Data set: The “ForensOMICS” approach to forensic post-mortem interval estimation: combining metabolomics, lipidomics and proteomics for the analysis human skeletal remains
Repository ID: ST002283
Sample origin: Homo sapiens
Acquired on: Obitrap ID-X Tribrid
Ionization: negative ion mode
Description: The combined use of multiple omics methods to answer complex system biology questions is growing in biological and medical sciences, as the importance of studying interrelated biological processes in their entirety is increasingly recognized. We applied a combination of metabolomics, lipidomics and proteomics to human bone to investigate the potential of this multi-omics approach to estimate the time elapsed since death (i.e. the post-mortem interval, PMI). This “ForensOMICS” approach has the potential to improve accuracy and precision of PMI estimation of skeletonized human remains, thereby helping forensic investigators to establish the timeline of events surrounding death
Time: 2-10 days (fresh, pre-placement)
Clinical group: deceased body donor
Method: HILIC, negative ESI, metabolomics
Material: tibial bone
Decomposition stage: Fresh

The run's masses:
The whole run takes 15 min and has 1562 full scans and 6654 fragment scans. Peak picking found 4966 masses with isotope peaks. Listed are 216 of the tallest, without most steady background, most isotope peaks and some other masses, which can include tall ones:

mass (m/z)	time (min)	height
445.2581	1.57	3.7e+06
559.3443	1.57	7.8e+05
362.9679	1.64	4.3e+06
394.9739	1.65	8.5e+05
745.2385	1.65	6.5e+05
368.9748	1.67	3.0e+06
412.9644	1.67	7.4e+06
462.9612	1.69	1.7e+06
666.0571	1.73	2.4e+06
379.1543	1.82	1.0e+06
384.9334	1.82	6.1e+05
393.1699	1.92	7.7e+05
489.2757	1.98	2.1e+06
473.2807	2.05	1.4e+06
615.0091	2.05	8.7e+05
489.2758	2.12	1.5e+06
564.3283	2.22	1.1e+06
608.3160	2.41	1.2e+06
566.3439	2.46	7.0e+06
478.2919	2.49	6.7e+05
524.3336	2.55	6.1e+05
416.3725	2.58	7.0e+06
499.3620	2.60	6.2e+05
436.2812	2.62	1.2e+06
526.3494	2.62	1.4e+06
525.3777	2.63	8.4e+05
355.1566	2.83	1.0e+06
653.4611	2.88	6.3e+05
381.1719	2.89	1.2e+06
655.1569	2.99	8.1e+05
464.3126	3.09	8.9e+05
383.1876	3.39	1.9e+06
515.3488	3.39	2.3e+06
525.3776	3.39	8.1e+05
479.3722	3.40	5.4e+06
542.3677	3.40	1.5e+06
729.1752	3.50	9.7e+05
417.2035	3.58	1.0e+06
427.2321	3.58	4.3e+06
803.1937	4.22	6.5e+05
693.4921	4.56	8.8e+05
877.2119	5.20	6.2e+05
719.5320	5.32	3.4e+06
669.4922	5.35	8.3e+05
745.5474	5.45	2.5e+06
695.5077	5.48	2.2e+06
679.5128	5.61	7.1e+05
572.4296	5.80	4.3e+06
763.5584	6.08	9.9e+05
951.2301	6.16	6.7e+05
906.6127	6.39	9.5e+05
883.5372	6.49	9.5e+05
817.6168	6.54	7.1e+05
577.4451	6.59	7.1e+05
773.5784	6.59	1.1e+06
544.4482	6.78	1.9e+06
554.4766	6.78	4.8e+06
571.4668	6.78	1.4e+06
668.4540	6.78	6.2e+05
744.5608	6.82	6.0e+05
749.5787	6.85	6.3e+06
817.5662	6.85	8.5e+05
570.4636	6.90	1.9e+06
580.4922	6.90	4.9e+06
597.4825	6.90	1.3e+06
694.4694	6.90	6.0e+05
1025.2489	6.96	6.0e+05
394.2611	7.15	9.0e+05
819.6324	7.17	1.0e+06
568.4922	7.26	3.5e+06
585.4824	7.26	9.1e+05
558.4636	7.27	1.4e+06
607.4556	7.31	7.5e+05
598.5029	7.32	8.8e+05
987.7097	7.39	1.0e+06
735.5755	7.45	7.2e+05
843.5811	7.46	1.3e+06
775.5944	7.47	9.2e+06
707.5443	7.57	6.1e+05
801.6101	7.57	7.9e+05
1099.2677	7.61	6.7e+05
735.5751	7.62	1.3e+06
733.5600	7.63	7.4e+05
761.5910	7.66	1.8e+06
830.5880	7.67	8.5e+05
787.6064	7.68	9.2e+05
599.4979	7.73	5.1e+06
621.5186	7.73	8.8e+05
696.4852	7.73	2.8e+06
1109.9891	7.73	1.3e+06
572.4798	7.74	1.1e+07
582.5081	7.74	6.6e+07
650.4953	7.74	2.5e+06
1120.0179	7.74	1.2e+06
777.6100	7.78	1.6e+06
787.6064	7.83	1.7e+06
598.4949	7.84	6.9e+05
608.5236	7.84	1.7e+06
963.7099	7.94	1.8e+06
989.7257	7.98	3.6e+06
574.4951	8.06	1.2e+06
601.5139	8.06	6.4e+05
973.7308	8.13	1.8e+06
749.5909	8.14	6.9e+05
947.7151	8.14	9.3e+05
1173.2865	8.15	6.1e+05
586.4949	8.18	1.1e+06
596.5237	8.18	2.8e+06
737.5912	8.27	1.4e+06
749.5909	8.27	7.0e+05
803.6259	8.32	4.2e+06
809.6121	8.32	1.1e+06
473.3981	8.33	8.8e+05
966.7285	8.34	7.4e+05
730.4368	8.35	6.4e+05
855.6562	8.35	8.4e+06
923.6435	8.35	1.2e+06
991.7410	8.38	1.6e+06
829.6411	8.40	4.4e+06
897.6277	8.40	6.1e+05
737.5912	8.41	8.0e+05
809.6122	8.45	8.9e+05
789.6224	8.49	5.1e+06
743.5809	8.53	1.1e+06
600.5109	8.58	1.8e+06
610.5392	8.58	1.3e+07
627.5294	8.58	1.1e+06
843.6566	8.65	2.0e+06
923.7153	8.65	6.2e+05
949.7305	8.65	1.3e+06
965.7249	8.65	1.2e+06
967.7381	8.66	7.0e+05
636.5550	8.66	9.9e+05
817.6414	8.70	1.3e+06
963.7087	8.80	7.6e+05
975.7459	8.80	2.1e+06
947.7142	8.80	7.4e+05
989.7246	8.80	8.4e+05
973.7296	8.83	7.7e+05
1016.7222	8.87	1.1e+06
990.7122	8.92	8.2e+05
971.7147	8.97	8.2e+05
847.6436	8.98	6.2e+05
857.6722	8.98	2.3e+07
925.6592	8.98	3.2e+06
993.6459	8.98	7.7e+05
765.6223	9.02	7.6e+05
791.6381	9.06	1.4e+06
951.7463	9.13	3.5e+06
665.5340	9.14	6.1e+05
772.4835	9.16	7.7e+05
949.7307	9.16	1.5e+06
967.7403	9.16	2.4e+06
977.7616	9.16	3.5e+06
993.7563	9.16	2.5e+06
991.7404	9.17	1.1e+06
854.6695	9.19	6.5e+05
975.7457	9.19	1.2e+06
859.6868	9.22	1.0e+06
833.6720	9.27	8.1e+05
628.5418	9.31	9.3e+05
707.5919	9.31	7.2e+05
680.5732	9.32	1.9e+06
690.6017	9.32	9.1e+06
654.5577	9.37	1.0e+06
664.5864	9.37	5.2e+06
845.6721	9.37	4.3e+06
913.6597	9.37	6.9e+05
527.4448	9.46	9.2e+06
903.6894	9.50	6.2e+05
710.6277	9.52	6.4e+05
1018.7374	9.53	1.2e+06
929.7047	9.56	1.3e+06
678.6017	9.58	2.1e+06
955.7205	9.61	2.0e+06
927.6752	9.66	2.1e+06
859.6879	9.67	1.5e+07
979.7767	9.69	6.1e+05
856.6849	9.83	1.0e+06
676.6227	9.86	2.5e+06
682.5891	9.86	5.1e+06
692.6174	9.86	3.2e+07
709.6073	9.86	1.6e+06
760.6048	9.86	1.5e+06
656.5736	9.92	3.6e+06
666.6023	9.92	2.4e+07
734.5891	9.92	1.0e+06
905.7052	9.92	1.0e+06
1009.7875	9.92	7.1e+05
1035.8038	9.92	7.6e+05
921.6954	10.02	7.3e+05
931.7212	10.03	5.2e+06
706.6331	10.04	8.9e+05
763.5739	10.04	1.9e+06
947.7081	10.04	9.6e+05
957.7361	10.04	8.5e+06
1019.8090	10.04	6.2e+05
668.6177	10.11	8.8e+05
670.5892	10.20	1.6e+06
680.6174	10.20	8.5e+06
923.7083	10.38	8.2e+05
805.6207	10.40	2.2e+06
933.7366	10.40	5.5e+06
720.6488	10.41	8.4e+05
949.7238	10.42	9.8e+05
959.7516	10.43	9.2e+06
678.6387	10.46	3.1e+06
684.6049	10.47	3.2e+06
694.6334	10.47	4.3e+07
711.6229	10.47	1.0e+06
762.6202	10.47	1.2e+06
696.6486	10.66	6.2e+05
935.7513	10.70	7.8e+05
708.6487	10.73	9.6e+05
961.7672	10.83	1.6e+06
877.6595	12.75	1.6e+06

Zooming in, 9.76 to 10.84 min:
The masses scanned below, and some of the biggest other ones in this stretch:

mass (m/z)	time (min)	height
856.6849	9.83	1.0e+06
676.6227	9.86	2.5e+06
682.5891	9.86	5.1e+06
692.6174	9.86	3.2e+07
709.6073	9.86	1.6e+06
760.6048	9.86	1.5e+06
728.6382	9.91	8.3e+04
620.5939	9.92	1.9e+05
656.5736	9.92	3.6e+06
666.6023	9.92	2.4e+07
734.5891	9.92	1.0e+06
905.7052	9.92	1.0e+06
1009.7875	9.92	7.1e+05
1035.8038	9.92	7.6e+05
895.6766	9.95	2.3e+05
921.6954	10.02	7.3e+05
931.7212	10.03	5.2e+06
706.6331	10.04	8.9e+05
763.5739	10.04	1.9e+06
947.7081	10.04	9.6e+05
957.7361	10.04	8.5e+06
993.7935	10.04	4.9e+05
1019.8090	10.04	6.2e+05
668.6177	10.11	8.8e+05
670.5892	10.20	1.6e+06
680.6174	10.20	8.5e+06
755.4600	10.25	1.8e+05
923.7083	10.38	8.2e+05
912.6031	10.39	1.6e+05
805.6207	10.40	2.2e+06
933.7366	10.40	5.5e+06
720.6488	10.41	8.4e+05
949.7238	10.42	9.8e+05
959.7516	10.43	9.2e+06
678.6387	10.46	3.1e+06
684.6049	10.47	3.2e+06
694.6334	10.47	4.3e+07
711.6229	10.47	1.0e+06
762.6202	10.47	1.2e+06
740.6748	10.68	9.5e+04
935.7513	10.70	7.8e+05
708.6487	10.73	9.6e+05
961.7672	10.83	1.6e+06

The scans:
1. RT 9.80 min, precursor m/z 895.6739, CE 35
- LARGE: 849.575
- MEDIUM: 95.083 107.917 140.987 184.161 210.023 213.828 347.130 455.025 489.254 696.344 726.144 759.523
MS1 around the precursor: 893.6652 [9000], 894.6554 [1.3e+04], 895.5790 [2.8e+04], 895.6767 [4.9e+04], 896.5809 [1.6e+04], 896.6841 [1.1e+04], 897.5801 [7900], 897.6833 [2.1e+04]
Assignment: Best ion formula, uncertain: C48H97ClN2O8P-. Another ion of the same compound would help confirm this. Much of the strong signal is not assigned to this ion.

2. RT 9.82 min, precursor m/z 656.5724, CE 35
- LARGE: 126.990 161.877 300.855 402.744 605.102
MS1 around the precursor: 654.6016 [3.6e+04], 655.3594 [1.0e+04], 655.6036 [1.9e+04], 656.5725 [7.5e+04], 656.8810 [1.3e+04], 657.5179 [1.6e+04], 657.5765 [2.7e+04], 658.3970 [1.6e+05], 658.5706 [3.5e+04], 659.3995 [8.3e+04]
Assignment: Best ion formula, uncertain: C40H79ClNO3-. Another ion of the same compound would help confirm this. Much of the strong signal is not assigned to this ion.

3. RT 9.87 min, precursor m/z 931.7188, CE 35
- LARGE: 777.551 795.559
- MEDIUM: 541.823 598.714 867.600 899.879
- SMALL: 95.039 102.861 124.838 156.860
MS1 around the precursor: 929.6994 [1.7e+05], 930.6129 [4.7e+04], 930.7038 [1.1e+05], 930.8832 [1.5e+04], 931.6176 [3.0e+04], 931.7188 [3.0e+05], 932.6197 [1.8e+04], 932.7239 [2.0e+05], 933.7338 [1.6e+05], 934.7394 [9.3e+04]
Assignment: Best ion formula, uncertain: C56H99O10-. This scan alone may not settle the call. Much of the strong signal is not assigned to this ion.

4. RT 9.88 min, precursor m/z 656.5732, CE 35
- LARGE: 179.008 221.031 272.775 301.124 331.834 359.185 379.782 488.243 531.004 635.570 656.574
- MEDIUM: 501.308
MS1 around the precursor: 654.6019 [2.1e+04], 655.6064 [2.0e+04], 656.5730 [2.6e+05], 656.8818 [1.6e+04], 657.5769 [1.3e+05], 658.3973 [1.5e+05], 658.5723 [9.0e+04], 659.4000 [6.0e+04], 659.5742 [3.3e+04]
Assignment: Best ion formula, uncertain: C40H79ClNO3-. Another ion of the same compound would help confirm this. Much of the strong signal is not assigned to this ion.

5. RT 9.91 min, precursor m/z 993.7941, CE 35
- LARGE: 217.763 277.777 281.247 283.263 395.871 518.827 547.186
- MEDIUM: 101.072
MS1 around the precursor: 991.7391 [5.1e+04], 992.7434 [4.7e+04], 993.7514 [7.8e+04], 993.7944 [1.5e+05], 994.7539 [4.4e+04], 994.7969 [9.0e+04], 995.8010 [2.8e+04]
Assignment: Best ion formula, uncertain: C66H105O6-. This scan alone may not settle the call. Much of the strong signal is not assigned to this ion.

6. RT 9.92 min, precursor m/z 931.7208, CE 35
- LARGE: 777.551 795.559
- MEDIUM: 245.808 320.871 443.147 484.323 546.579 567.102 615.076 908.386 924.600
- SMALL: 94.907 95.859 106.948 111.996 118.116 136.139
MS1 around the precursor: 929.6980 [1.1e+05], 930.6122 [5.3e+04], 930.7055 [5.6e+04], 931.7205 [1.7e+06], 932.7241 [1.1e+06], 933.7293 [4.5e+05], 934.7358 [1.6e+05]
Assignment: Best ion formula, uncertain: C56H99O10-. This scan alone may not settle the call. Much of the strong signal is not assigned to this ion.

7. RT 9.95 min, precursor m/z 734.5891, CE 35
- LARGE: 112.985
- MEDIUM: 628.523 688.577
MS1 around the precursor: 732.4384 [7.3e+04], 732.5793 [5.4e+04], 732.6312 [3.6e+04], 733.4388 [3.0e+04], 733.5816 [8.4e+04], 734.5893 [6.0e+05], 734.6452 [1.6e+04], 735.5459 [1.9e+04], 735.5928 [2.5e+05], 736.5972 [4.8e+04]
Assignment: Comes out with scan 2, and the two masses fit one molecule, C40H79NO3, as [M+Cl]- there and [M+CF3COO]- here. Going by this scan only: Best ion formula, uncertain: C42H81NNaO7-. Another ion of the same compound would help confirm this.
Peak formulas, by exact mass:
  m/z 112.985 C2H2NaO4-
  m/z 688.577 C41H79NNaO5- (loss of CH2O2)

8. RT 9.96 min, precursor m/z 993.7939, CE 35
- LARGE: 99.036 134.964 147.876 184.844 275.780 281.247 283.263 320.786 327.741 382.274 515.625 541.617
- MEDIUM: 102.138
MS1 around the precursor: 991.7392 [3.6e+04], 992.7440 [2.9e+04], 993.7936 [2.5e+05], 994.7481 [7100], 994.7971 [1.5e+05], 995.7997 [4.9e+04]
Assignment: Best ion formula, uncertain: C66H105O6-. This scan alone may not settle the call. Much of the strong signal is not assigned to this ion.

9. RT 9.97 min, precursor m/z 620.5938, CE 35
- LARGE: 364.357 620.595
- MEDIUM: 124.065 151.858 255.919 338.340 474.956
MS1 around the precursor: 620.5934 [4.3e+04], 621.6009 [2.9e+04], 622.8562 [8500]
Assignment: Composition C40H78NO3-; not identified further. Another ion of the same compound would help confirm this.

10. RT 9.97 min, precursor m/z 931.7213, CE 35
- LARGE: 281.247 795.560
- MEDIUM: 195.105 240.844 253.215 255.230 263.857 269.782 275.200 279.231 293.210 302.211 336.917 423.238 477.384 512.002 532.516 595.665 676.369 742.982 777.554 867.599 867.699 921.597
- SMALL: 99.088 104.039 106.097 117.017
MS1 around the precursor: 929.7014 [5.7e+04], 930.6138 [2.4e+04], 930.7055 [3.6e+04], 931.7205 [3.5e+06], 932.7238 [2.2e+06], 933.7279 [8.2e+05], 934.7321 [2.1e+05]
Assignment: Best ion formula, uncertain: C56H99O10-. This scan alone may not settle the call.

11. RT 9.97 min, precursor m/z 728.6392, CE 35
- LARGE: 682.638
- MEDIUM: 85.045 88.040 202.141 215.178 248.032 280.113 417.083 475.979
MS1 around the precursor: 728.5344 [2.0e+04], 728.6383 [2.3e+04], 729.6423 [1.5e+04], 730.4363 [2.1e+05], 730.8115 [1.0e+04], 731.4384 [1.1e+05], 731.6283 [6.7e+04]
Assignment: Likely the lipid Cer 42:0;O4 (C42H85NO5, [M+HCOO]-).
Peak formulas, by exact mass:
  m/z 88.040 C3H6NO2-
  m/z 215.178 C16H23-
  m/z 682.638 C42H84NO5- (loss of CH2O2)

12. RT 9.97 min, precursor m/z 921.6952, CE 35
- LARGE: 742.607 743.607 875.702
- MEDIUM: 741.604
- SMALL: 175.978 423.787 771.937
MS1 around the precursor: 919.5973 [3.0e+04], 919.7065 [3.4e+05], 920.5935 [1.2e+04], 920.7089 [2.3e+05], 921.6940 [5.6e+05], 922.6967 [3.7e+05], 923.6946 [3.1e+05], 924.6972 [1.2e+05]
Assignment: Best ion formula, uncertain: C61H93O6-.
Peak formulas, by exact mass:
  m/z 741.604 C47H81O6-
  m/z 743.607 C54H79O-

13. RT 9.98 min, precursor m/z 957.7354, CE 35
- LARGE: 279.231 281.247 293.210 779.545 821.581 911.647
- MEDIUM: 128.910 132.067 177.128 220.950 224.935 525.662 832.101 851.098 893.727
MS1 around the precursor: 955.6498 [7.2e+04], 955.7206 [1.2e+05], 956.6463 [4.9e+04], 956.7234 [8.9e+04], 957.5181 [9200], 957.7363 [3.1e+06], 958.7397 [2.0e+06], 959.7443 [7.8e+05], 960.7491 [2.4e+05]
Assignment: Best ion formula, uncertain: C58H101O10-. Much of the strong signal is not assigned to this ion.

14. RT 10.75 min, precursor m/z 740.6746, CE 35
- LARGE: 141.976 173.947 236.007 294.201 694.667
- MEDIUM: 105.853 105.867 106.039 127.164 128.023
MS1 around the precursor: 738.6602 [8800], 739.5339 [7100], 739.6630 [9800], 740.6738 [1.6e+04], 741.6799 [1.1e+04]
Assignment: Best ion formula, uncertain: C45H90NO6-. Much of the strong signal is not assigned to this ion.

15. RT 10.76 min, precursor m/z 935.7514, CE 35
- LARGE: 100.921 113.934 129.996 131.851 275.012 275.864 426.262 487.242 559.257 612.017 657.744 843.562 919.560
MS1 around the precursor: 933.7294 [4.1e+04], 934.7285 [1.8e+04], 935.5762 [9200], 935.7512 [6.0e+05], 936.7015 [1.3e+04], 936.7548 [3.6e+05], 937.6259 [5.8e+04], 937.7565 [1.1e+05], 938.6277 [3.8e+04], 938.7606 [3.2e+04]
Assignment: Best ion formula, uncertain: C56H103O10-. Another ion of the same compound would help confirm this. Much of the strong signal is not assigned to this ion.

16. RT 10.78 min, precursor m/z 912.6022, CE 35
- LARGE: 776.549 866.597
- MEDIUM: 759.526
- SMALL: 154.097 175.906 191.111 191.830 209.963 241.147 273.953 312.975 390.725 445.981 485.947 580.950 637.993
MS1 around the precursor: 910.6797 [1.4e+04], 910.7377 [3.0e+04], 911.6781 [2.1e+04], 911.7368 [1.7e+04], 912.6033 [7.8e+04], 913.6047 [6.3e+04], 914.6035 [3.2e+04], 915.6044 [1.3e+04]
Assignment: Best ion formula, uncertain: C49H87NO12P-. Another ion of the same compound would help confirm this.

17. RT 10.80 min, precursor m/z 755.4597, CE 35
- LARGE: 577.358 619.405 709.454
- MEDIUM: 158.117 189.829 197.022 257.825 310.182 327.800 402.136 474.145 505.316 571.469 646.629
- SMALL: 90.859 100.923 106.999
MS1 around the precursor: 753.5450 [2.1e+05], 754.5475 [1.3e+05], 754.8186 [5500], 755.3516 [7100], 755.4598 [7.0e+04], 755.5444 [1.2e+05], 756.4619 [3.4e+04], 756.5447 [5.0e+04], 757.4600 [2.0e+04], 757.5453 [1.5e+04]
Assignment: Precursor loses CH2O2 to 709.454. Tentative formulas, best first: C46H63N2O7- 0.09. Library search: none. The spectrum may be mixed.

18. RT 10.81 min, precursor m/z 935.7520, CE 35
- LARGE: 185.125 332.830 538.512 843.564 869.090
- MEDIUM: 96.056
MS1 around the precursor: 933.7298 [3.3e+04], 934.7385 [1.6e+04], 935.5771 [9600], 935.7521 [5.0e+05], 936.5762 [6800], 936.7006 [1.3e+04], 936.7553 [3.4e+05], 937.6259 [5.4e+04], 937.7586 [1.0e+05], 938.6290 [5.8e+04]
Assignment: Best ion formula, uncertain: C56H103O10-. Another ion of the same compound would help confirm this. Much of the strong signal is not assigned to this ion.

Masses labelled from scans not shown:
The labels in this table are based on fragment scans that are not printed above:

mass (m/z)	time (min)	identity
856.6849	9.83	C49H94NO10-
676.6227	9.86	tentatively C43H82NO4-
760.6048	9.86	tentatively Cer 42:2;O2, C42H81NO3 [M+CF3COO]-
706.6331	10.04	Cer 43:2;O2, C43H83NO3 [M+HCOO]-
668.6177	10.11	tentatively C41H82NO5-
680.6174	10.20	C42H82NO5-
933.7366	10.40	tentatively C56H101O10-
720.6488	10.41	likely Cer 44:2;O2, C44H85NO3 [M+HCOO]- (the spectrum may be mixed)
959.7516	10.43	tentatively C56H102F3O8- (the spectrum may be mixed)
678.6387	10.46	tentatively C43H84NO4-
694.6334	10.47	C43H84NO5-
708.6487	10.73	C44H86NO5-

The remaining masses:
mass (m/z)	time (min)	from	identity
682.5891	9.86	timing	probably [M+Cl]- of the molecule that gives 760.6048 (tentatively Cer 42:2;O2)
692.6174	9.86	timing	probably [M+HCOO]- of the molecule that gives 760.6048 (tentatively Cer 42:2;O2)
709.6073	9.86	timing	probably [M+NO3]- of the molecule that gives 760.6048 (tentatively Cer 42:2;O2)
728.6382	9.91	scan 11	likely Cer 42:0;O4, C42H85NO5 [M+HCOO]-
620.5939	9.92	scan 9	probably C40H78NO3-
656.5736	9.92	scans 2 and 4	tentatively C40H79ClNO3- (the spectrum may be mixed), which with 666.6023 fits [M+Cl]- of C40H79NO3
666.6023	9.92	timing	probably [M+HCOO]- of the molecule that gives 656.5736 (tentatively C40H79NO3)
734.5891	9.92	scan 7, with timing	tentatively C42H81NNaO7-, though it may just be [M+CF3COO]- of the molecule that gives 656.5736 (tentatively C40H79NO3)
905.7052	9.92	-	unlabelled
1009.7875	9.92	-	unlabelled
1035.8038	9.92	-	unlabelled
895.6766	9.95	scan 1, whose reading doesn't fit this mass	unlabelled
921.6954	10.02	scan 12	tentatively C61H93O6-
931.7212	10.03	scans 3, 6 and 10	tentatively C56H99O10- (the spectrum may be mixed)
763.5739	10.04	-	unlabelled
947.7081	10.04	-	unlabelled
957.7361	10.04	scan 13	tentatively C58H101O10- (the spectrum may be mixed)
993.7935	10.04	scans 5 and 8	tentatively C66H105O6- (the spectrum may be mixed)
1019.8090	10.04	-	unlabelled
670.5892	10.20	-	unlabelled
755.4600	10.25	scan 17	unlabelled
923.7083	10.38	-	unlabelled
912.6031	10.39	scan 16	tentatively C49H87NO12P-
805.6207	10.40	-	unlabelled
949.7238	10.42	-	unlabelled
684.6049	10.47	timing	probably [M+Cl]- of the molecule that gives 694.6334 (C42H83NO3)
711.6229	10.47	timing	probably [M+NO3]- of the molecule that gives 694.6334 (C42H83NO3)
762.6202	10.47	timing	probably [M+HCOO+HCOONa]- of the molecule that gives 694.6334 (C42H83NO3)
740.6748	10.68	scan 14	tentatively C45H90NO6- (the spectrum may be mixed)
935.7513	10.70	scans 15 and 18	tentatively C56H103O10- (the spectrum may be mixed)
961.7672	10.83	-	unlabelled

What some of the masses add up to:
- At 9.86 min, 4 masses probably come from one molecule, tentatively Cer 42:2;O2 (C42H81NO3): 760.6048 [M+CF3COO]-, 692.6174 [M+HCOO]-, 682.5891 [M+Cl]- and 709.6073 [M+NO3]-.
- At 9.92 min, 2 masses probably come from one molecule, C40H79NO3: 656.5736 [M+Cl]- and 666.6023 [M+HCOO]-.
- At 10.47 min, 4 masses probably come from one molecule, C42H83NO3: 694.6334 [M+HCOO]-, 684.6049 [M+Cl]-, 711.6229 [M+NO3]- and 762.6202 [M+HCOO+HCOONa]-.